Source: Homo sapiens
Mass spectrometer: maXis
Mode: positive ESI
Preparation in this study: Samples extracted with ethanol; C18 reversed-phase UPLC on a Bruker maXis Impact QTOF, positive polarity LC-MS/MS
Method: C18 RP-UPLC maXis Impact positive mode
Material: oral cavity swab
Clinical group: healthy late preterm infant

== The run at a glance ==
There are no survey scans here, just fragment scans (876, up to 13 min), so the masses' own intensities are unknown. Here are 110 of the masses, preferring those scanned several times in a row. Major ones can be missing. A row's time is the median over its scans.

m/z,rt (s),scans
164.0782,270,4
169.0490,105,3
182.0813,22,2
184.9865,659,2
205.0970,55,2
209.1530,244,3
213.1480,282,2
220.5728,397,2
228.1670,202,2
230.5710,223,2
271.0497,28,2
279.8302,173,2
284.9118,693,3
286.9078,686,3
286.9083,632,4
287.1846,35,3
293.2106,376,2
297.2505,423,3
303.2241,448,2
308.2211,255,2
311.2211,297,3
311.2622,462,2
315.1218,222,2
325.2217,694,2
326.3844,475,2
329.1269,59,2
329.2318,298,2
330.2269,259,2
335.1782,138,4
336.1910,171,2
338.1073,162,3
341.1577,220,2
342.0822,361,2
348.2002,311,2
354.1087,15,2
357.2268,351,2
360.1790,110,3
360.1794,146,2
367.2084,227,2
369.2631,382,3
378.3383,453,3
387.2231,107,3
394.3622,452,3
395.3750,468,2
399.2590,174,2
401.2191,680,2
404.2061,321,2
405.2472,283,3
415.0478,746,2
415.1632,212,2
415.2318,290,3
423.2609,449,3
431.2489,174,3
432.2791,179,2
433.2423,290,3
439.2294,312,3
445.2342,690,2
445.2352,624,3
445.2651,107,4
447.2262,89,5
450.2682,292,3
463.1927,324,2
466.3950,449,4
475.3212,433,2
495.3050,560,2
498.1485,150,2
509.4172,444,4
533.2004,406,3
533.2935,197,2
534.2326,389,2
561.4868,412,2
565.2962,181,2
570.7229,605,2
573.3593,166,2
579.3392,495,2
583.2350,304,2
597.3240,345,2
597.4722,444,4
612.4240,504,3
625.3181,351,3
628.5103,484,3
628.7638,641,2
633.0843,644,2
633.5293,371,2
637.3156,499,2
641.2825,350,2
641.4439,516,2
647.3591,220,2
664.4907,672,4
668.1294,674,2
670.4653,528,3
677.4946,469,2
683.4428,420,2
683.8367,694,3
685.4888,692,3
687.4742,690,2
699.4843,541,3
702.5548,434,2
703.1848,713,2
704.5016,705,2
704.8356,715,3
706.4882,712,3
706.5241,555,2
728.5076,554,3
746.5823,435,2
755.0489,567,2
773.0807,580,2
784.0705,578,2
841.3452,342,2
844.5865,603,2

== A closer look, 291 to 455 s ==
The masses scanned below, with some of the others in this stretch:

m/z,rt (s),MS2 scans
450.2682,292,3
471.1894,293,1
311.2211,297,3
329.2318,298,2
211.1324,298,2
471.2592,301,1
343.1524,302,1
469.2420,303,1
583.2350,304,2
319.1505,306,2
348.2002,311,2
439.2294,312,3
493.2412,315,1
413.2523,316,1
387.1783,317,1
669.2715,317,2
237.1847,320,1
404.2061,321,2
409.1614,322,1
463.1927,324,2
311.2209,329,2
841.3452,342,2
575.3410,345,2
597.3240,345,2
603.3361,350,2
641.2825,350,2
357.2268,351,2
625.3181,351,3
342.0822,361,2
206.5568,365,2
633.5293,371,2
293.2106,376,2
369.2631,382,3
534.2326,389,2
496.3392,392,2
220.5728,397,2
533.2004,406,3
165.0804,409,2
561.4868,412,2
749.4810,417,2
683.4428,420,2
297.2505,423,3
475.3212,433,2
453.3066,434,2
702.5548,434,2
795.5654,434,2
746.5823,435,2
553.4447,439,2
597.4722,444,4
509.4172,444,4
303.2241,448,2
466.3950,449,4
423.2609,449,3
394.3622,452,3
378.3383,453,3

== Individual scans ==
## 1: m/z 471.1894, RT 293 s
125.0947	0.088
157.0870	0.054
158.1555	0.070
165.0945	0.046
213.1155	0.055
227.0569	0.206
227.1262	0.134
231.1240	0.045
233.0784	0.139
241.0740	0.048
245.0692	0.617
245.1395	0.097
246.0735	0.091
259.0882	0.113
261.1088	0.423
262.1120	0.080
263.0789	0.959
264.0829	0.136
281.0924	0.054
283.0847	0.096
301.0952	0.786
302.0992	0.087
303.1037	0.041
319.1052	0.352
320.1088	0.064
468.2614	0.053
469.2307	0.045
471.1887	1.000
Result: Candidate ion formulas, none certain: C21H32N2O8P+ 0.16; C23H27N4O7+ 0.12; C28H27N2O5+ 0.08. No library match.

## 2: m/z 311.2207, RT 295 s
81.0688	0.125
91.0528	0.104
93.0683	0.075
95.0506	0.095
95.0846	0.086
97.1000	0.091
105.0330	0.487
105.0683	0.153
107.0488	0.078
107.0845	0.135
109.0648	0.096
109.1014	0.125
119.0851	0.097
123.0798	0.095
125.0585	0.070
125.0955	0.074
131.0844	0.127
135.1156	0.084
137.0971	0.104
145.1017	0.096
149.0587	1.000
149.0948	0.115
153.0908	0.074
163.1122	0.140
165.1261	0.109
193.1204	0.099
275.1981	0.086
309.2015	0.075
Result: Tentative composition C18H31O4+. Estimated probability 0.89.
Annotated peaks: 81.0688: C6H9+ | 91.0528: C7H7+ | 93.0683: C7H9+ | 95.0506: C6H7O+ | 95.0846: C7H11+ | 97.1000: C7H13+ | 105.0330: C7H5O+ | 105.0683: C8H9+ | 107.0488: C7H7O+ | 107.0845: C8H11+ | 109.0648: C7H9O+ | 109.1014: C8H13+ | 119.0851: C9H11+ (C9H20O4 lost) | 123.0798: C8H11O+ (C10H20O3 lost) | 125.0585: C7H9O2+ (C11H22O2 lost) | 125.0955: C8H13O+ (C10H18O3 lost) | 131.0844: C10H11+ | 135.1156: C10H15+ (C8H16O4 lost) | 137.0971: C9H13O+ (C9H18O3 lost) | 145.1017: C11H13+ | 149.0587: C9H9O2+ | 149.0948: C10H13O+ (C8H18O3 lost) | 153.0908: C9H13O2+ (C9H18O2 lost) | 163.1122: C11H15O+ (C7H16O3 lost) | 165.1261: C11H17O+ (C7H14O3 lost) | 193.1204: C12H17O2+ (C6H14O2 lost) | 275.1981: C18H27O2+ (2 H2O lost)

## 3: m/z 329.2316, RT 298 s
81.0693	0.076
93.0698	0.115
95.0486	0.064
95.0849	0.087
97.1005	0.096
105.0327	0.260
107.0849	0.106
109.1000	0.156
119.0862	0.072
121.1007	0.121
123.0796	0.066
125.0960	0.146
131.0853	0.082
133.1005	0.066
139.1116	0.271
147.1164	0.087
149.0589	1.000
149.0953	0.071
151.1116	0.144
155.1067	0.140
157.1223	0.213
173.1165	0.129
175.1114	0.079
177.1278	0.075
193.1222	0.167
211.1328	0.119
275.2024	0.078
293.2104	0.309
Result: A weak lead: FA 18:2;O3, C18H32O5, [M+H]+. Estimated probability 0.58.
Annotated peaks: 81.0693: C6H9+ | 93.0698: C7H9+ | 95.0486: C6H7O+ | 95.0849: C7H11+ | 97.1005: C7H13+ | 105.0327: C7H5O+ | 107.0849: C8H11+ | 109.1000: C8H13+ | 119.0862: C9H11+ | 121.1007: C9H13+ | 123.0796: C8H11O+ | 125.0960: C8H13O+ | 131.0853: C10H11+ | 133.1005: C10H13+ | 139.1116: C9H15O+ (C9H18O4 lost) | 147.1164: C11H15+ | 149.0589: C9H9O2+ | 149.0953: C10H13O+ | 151.1116: C10H15O+ (C8H18O4 lost) | 155.1067: C9H15O2+ (C9H18O3 lost) | 157.1223: C9H17O2+ (C9H16O3 lost) | 173.1165: C9H17O3+ (C9H16O2 lost) | 175.1114: C12H15O+ | 177.1278: C12H17O+ | 211.1328: C12H19O3+ (C6H14O2 lost) | 275.2024: C18H27O2+ (3 H2O lost) | 293.2104: C18H29O3+ (2 H2O lost)

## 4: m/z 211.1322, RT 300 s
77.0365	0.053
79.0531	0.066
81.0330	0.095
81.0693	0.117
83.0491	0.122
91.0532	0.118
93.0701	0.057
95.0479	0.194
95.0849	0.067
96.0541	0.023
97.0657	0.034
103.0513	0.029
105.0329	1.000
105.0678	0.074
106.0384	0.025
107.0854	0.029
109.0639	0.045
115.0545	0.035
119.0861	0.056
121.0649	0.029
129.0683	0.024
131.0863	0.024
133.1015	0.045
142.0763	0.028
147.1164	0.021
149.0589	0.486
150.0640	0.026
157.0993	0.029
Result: Ion C12H19O3+, likely [M+H]+ of C12H18O3; structure open. Estimated probability 0.84.
Annotated peaks: 77.0365: C6H5+ (C6H14O3 lost) | 79.0531: C6H7+ (C6H12O3 lost) | 81.0330: C5H5O+ (C7H14O2 lost) | 81.0693: C6H9+ (C6H10O3 lost) | 83.0491: C5H7O+ (C7H12O2 lost) | 91.0532: C7H7+ (C5H12O3 lost) | 93.0701: C7H9+ (C5H10O3 lost) | 95.0479: C6H7O+ (C6H12O2 lost) | 95.0849: C7H11+ (C5H8O3 lost) | 105.0329: C7H5O+ | 105.0678: C8H9+ (C4H10O3 lost) | 109.0639: C7H9O+ (C5H10O2 lost) | 119.0861: C9H11+ (C3H8O3 lost) | 133.1015: C10H13+ (C2H6O3 lost) | 149.0589: C9H9O2+

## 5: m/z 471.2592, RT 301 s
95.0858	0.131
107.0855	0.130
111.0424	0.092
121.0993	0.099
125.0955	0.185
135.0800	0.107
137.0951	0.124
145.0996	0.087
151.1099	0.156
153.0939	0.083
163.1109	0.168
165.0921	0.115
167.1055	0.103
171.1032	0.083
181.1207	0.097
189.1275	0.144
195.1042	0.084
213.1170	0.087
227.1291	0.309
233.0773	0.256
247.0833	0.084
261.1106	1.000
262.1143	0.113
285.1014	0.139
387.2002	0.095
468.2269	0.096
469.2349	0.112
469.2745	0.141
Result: By mass alone: 95.0858 C7H11+. Candidate ion formulas, none certain: C31H35O4+ 0.36. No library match.

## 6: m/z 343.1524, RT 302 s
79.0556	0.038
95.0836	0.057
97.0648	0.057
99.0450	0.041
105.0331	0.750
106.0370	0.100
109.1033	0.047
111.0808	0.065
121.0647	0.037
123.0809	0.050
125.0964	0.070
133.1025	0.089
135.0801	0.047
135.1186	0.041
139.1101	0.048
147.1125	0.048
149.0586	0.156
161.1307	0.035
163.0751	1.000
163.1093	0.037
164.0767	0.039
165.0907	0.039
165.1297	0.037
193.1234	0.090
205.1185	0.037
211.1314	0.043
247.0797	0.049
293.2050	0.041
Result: [M+H]+ of C20H22O5; a weak lead is Di(propylene glycol) dibenzoate, CC(COCC(C)OC(=O)c1ccccc1)OC(=O)c1ccccc1 or something close to it. Estimated probability 0.56.
Ranked candidates for C20H22O5 [M+H]+: Di(propylene glycol) dibenzoate, CC(COCC(C)OC(=O)c1ccccc1)OC(=O)c1ccccc1 (45%) | 3-(3-benzoyloxypropoxy)propyl benzoate, O=C(OCCCOCCCOC(=O)c1ccccc1)c1ccccc1 (7%) | something else (48%)
Annotated peaks: 95.0836: C7H11+ | 97.0648: C6H9O+ | 99.0450: C5H7O2+ | 105.0331: C7H5O+ | 111.0808: C7H11O+ | 123.0809: C8H11O+ | 125.0964: C8H13O+ | 133.1025: C10H13+ | 135.0801: C9H11O+ | 139.1101: C9H15O+ | 149.0586: C9H9O2+ (C11H14O3 lost) | 163.0751: C10H11O2+ (C10H12O3 lost) | 193.1234: C12H17O2+ (C8H6O3 lost) | 211.1314: C12H19O3+ (C8H4O2 lost)

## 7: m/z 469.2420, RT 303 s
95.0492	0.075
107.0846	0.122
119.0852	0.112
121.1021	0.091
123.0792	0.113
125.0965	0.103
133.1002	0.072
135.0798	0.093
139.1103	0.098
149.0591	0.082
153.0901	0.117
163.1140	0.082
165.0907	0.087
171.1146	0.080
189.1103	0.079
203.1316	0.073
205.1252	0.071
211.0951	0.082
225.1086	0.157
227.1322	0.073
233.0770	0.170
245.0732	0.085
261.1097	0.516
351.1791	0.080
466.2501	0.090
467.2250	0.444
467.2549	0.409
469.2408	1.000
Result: Tentative composition C22H38NaO9+.
Annotated peaks: 95.0492: C6H7O+ | 119.0852: C9H11+ | 121.1021: C9H13+ | 125.0965: C8H13O+ | 135.0798: C9H11O+ | 149.0591: C9H9O2+ | 153.0901: C9H13O2+ | 165.0907: C10H13O2+ | 189.1103: C9H17O4+ | 225.1086: C10H18NaO4+ | 233.0770: C11H14NaO4+ | 261.1097: C13H18NaO4+ | 469.2408: C22H38NaO9+ (precursor)

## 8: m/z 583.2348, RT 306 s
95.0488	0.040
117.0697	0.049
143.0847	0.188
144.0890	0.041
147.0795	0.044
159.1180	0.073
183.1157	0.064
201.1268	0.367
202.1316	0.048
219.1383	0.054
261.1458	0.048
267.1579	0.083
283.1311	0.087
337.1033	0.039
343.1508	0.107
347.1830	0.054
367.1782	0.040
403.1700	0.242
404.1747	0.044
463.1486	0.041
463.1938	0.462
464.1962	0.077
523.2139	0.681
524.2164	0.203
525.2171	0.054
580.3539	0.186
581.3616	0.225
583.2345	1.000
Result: Tentative composition C26H40NaO13+. Estimated probability 0.58.
Annotated peaks: 95.0488: C6H7O+ | 117.0697: C9H9+ | 143.0847: C11H11+ | 147.0795: C10H11O+ | 159.1180: C12H15+ | 201.1268: C14H17O+ | 219.1383: C14H19O2+ | 343.1508: C18H24NaO5+ | 367.1782: C19H27O7+ | 403.1700: C20H28NaO7+ (C6H12O6 lost) | 523.2139: C24H36NaO11+ (C2H4O2 lost) | 583.2345: C26H40NaO13+ (precursor)

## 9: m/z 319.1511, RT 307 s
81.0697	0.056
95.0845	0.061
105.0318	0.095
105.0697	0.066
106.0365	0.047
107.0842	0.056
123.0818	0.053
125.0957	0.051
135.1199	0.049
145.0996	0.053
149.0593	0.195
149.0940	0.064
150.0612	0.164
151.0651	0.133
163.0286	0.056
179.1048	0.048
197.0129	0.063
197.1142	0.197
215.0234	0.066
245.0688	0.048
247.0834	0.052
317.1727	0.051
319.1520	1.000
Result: Ion C16H24NaO5+, likely [M+Na]+ of C16H24O5; structure open. Estimated probability 0.89. Class: Benzene and substituted derivatives.
Ranked candidates for C16H24O5 [M+Na]+: 2-[2-(2-propoxyethoxy)ethoxy]ethyl benzoate, CCCOCCOCCOCCOC(=O)c1ccccc1 (in silico) (13%) | 2-[2-(2-hydroxypropoxy)propoxy]propyl benzoate, CC(O)COC(C)COC(C)COC(=O)c1ccccc1 (8%) | CC(CO)OCC(C)OCC(C)OC(=O)c1ccccc1 (6%) | 2-[2-(2-propan-2-yloxyethoxy)ethoxy]ethyl benzoate, CC(C)OCCOCCOCCOC(=O)c1ccccc1 (5%) | something else (68%)
Annotated peaks: 81.0697: C6H9+ | 105.0697: C8H9+ | 123.0818: C8H11O+ (C8H13NaO4 lost) | 125.0957: C8H13O+ (C8H11NaO4 lost) | 149.0593: C9H9O2+ (C7H15NaO3 lost) | 319.1520: C16H24NaO5+ (precursor)

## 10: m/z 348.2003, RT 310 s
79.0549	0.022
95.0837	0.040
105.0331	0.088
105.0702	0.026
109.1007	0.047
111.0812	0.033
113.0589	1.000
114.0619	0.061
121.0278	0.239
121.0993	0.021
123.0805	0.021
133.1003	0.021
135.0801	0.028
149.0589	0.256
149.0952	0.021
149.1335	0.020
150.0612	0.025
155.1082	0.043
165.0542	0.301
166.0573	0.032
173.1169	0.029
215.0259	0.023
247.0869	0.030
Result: [M+NH4]+ of C16H26O7, probably Tetraethylene glycol dimethacrylate, C=C(C)C(=O)OCCOCCOCCOCCOC(=O)C(=C)C. Estimated probability 0.74.
Ranked candidates for C16H26O7 [M+NH4]+: Tetraethylene glycol dimethacrylate, C=C(C)C(=O)OCCOCCOCCOCCOC(=O)C(=C)C (74%) | something else (26%)
Annotated peaks: 95.0837: C7H11+ | 105.0331: C7H5O+ | 109.1007: C8H13+ | 113.0589: C6H9O2+ (*CCOC(=O)C(=C)C) | 121.0278: C7H5O2+ | 149.0589: C9H9O2+ | 165.0542: C9H9O3+

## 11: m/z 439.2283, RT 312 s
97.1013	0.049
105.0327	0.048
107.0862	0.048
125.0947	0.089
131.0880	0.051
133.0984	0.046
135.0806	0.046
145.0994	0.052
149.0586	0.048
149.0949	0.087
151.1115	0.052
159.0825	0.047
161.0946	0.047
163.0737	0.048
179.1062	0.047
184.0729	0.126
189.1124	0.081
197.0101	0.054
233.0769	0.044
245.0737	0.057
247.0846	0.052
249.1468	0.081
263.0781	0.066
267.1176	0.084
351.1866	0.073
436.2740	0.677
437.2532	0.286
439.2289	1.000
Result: By mass alone: 107.0862 C8H11+, 97.1013 C7H13+. No confident formula. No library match.

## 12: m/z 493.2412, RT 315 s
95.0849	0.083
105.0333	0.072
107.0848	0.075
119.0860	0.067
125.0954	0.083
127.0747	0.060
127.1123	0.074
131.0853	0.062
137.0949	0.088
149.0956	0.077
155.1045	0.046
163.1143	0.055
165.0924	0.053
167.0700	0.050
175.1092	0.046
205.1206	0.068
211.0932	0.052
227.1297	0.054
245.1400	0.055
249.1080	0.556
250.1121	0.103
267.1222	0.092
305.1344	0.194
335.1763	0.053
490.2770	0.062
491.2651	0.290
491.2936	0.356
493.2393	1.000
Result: Ion C24H38NaO9+, likely [M+Na]+ of C24H38O9; structure open. This scan alone may not settle the call. Estimated probability 0.80.
Annotated peaks: 95.0849: C7H11+ | 105.0333: C7H5O+ | 107.0848: C8H11+ | 119.0860: C9H11+ | 125.0954: C8H13O+ | 127.0747: C7H11O2+ | 127.1123: C8H15O+ | 131.0853: C10H11+ | 149.0956: C10H13O+ | 165.0924: C10H13O2+ | 167.0700: C9H11O3+ | 211.0932: C9H16NaO4+ | 227.1297: C12H19O4+ | 245.1400: C12H21O5+ | 249.1080: C12H18NaO4+ | 493.2393: C24H38NaO9+ (precursor)

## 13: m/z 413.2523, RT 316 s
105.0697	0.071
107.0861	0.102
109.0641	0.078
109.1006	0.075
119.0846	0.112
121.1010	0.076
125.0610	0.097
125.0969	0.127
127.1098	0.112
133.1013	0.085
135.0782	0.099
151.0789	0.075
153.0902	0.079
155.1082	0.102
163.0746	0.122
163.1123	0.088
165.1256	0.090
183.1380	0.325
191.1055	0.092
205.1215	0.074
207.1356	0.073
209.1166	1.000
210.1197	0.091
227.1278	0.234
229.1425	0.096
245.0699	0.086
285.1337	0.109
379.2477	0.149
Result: By mass alone: 125.0610 C7H9O2+, 107.0861 C8H11+. Candidate ion formulas, none certain: C22H37O7+ 0.43; C20H38NaO7+ 0.13. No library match.

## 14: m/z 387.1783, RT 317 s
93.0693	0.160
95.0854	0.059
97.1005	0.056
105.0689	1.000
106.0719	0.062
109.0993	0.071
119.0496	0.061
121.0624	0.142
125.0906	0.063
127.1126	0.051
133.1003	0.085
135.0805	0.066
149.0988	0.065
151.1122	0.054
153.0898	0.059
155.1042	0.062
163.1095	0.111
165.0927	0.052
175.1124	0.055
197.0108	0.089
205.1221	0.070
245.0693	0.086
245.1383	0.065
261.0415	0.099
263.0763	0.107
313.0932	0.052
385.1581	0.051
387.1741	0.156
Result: Tentative composition C22H27O6+. Estimated probability 0.58.
Ranked candidates for C22H26O6 [M+H]+: Cc1ccc(C2OC3COC(c4ccc(C)cc4)OC3C(C(O)CO)O2)cc1 (48%) | something else (52%)
Annotated peaks: 93.0693: C7H9+ | 95.0854: C7H11+ | 97.1005: C7H13+ | 105.0689: C8H9+ | 109.0993: C8H13+ | 119.0496: C8H7O+ | 127.1126: C8H15O+ | 133.1003: C10H13+ | 135.0805: C9H11O+ | 151.1122: C10H15O+ | 153.0898: C9H13O2+ | 155.1042: C9H15O2+ | 163.1095: C11H15O+ | 175.1124: C12H15O+ | 205.1221: C13H17O2+ (C9H10O4 lost) | 245.1383: C12H21O5+ (C10H6O lost) | 261.0415: C13H9O6+ (C9H18 lost)

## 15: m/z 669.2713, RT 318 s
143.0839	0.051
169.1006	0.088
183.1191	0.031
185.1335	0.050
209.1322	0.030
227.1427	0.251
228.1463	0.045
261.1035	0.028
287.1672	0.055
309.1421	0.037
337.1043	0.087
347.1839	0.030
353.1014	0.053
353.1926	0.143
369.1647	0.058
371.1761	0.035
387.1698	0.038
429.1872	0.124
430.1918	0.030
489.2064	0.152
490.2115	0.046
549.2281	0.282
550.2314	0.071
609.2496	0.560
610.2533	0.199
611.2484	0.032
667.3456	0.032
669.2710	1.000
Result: Tentative composition C30H46NaO15+. Estimated probability 0.69.
Annotated peaks: 169.1006: C13H13+ | 185.1335: C14H17+ | 209.1322: C16H17+ | 227.1427: C16H19O+ | 309.1421: C18H22NaO3+ | 369.1647: C20H26NaO5+ | 429.1872: C22H30NaO7+ | 489.2064: C24H34NaO9+ (C6H12O6 lost) | 609.2496: C28H42NaO13+ (C2H4O2 lost) | 669.2710: C30H46NaO15+ (precursor)

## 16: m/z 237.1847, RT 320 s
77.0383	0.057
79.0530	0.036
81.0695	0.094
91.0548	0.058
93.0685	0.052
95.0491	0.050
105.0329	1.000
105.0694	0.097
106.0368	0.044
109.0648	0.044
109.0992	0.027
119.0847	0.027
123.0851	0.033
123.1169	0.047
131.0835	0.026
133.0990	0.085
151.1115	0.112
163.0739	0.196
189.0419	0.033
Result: Ion C15H25O2+, likely [M+H]+ of C15H24O2; structure open. This scan alone may not settle the call. Estimated probability 0.87.
Annotated peaks: 77.0383: C6H5+ (C9H20O2 lost) | 81.0695: C6H9+ (C9H16O2 lost) | 91.0548: C7H7+ (C8H18O2 lost) | 93.0685: C7H9+ (C8H16O2 lost) | 95.0491: C6H7O+ (C9H18O lost) | 105.0329: C7H5O+ | 105.0694: C8H9+ (C7H16O2 lost) | 109.0648: C7H9O+ (C8H16O lost) | 123.1169: C9H15+ (C6H10O2 lost) | 133.0990: C10H13+ (C5H12O2 lost) | 151.1115: C10H15O+ (C5H10O lost)

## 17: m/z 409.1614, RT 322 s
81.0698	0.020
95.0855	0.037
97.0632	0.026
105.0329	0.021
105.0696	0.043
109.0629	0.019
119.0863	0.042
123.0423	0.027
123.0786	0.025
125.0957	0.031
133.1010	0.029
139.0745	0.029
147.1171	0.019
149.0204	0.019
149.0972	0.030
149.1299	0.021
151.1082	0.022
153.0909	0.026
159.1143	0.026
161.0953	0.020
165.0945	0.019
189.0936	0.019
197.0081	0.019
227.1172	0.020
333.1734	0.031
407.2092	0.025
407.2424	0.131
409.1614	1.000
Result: Tentative composition C22H26NaO6+. This scan alone may not settle the call. Estimated probability 0.73.
Ranked candidates for C22H26O6 [M+Na]+: Cc1cccc(C2OC3COC(c4cccc(C)c4)OC3C(C(O)CO)O2)c1 (12%) | something else (88%)
Annotated peaks: 81.0698: C6H9+ | 95.0855: C7H11+ | 105.0329: C7H5O+ | 105.0696: C8H9+ | 119.0863: C9H11+ | 125.0957: C8H13O+ | 133.1010: C10H13+ | 139.0745: C8H11O2+ | 147.1171: C11H15+ | 149.0204: C6H6NaO3+ | 149.0972: C10H13O+ | 151.1082: C8H16NaO+ | 153.0909: C9H13O2+ | 161.0953: C11H13O+ | 197.0081: C8H5O6+ | 409.1614: C22H26NaO6+ (precursor)

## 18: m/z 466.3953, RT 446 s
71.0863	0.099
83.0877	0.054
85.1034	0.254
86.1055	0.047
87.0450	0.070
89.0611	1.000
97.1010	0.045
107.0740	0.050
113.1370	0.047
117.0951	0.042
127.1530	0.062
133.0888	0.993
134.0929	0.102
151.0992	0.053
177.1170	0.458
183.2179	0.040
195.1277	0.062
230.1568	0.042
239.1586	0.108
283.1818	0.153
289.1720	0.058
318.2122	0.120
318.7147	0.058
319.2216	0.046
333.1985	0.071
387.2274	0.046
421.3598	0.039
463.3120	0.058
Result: By mass alone: 89.0611 C4H9O2+, 87.0450 C4H7O2+, 71.0863 C5H11+. Often a marker: 89.0611 (polyethylene glycol unit); isomers are possible. No confident formula. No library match.

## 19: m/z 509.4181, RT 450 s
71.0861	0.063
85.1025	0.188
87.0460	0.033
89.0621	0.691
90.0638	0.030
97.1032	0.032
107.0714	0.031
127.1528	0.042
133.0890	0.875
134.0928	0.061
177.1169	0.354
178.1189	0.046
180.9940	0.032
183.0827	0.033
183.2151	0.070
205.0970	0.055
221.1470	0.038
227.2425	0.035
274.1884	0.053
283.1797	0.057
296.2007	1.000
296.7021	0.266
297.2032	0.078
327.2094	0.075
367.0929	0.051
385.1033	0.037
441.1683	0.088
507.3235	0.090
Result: By mass alone: 85.1025 C6H13+, 71.0861 C5H11+. No confident formula. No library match.

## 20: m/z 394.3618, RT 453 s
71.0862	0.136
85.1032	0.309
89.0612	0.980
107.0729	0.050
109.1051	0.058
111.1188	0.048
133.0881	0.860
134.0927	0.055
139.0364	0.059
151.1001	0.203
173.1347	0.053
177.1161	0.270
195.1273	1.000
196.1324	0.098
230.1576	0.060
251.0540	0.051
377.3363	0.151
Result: Losses from the precursor: NH3 to 377.3363. By mass alone: 89.0612 C4H9O2+, 71.0862 C5H11+. Often a marker: 89.0612 (polyethylene glycol unit); isomers are possible. No confident formula. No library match.

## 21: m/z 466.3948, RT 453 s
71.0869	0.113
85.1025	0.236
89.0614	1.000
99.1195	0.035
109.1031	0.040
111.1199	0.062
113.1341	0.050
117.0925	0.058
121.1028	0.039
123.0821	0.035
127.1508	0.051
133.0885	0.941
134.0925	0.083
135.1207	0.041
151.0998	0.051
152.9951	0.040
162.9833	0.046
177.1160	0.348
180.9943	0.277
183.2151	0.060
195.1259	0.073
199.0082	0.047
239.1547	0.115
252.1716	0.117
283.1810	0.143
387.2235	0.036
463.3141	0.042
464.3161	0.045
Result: By mass alone: 117.0925 C6H13O2+, 85.1025 C6H13+, 71.0869 C5H11+. No confident formula. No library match.

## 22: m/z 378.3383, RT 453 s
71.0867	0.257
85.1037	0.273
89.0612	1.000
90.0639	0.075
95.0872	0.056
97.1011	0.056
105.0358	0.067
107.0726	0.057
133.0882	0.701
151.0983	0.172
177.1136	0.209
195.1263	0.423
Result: By mass alone: 97.1011 C7H13+, 89.0612 C4H9O2+, 71.0867 C5H11+. Often a marker: 89.0612 (polyethylene glycol unit); isomers are possible. No confident formula. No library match.

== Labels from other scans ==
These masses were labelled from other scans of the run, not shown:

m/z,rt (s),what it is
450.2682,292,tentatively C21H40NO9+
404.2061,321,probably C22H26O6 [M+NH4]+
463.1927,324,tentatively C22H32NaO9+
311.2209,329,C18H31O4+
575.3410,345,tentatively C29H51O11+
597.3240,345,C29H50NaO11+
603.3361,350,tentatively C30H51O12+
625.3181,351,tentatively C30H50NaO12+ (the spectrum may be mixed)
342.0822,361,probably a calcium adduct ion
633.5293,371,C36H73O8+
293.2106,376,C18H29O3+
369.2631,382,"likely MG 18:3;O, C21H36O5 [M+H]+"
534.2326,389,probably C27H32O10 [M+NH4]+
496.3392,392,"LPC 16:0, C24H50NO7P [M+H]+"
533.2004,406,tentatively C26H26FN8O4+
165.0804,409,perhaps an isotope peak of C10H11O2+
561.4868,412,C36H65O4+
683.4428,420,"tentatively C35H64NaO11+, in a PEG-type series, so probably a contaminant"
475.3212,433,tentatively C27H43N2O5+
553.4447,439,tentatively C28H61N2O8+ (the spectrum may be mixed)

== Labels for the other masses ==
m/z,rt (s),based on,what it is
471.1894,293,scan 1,unknown
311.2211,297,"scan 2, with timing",probably [M+H-H2O]+ of the molecule that gives 329.2318 (tentatively FA 18:2;O3)
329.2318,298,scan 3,"tentatively FA 18:2;O3, C18H32O5 [M+H]+"
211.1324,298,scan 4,probably C12H18O3 [M+H]+
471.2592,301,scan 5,unknown
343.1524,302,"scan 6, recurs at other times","tentatively Di(propylene glycol) dibenzoate or an isomer, C20H22O5 [M+H]+, usually a lab contaminant (perhaps background, or a peak's tail)"
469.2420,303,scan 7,tentatively C22H38NaO9+
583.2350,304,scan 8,tentatively C26H40NaO13+
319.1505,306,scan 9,probably C16H24O5 [M+Na]+
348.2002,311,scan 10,"likely Tetraethylene glycol dimethacrylate, C16H26O7 [M+NH4]+, usually a lab contaminant"
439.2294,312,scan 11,unknown
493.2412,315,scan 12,probably C24H38O9 [M+Na]+
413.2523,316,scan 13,unknown
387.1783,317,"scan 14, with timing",probably [M+H]+ of the molecule that gives 404.2061 (C22H26O6)
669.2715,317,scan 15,tentatively C30H46NaO15+
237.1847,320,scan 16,probably C15H24O2 [M+H]+
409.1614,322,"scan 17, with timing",probably [M+Na]+ of the molecule that gives 404.2061 (C22H26O6)
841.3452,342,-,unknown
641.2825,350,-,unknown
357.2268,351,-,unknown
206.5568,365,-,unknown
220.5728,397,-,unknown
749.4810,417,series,"probably an ethoxylated polymer, in a series with steps of C2H4O"
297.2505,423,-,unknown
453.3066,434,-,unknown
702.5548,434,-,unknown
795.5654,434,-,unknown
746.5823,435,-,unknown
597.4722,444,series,"probably an ethoxylated polymer, in a series with steps of C2H4O"
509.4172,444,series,"probably an ethoxylated polymer, in a series with steps of C2H4O"
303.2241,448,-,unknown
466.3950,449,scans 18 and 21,unknown
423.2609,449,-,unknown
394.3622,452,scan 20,unknown
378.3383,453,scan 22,unknown

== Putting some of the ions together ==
- At 298 s, 2 masses probably come from one molecule, tentatively FA 18:2;O3 (C18H32O5): 329.2318 [M+H]+ and 311.2211 [M+H-H2O]+.
- At 321 s, 3 masses probably come from one molecule, C22H26O6: 404.2061 [M+NH4]+, 387.1783 [M+H]+ and 409.1614 [M+Na]+.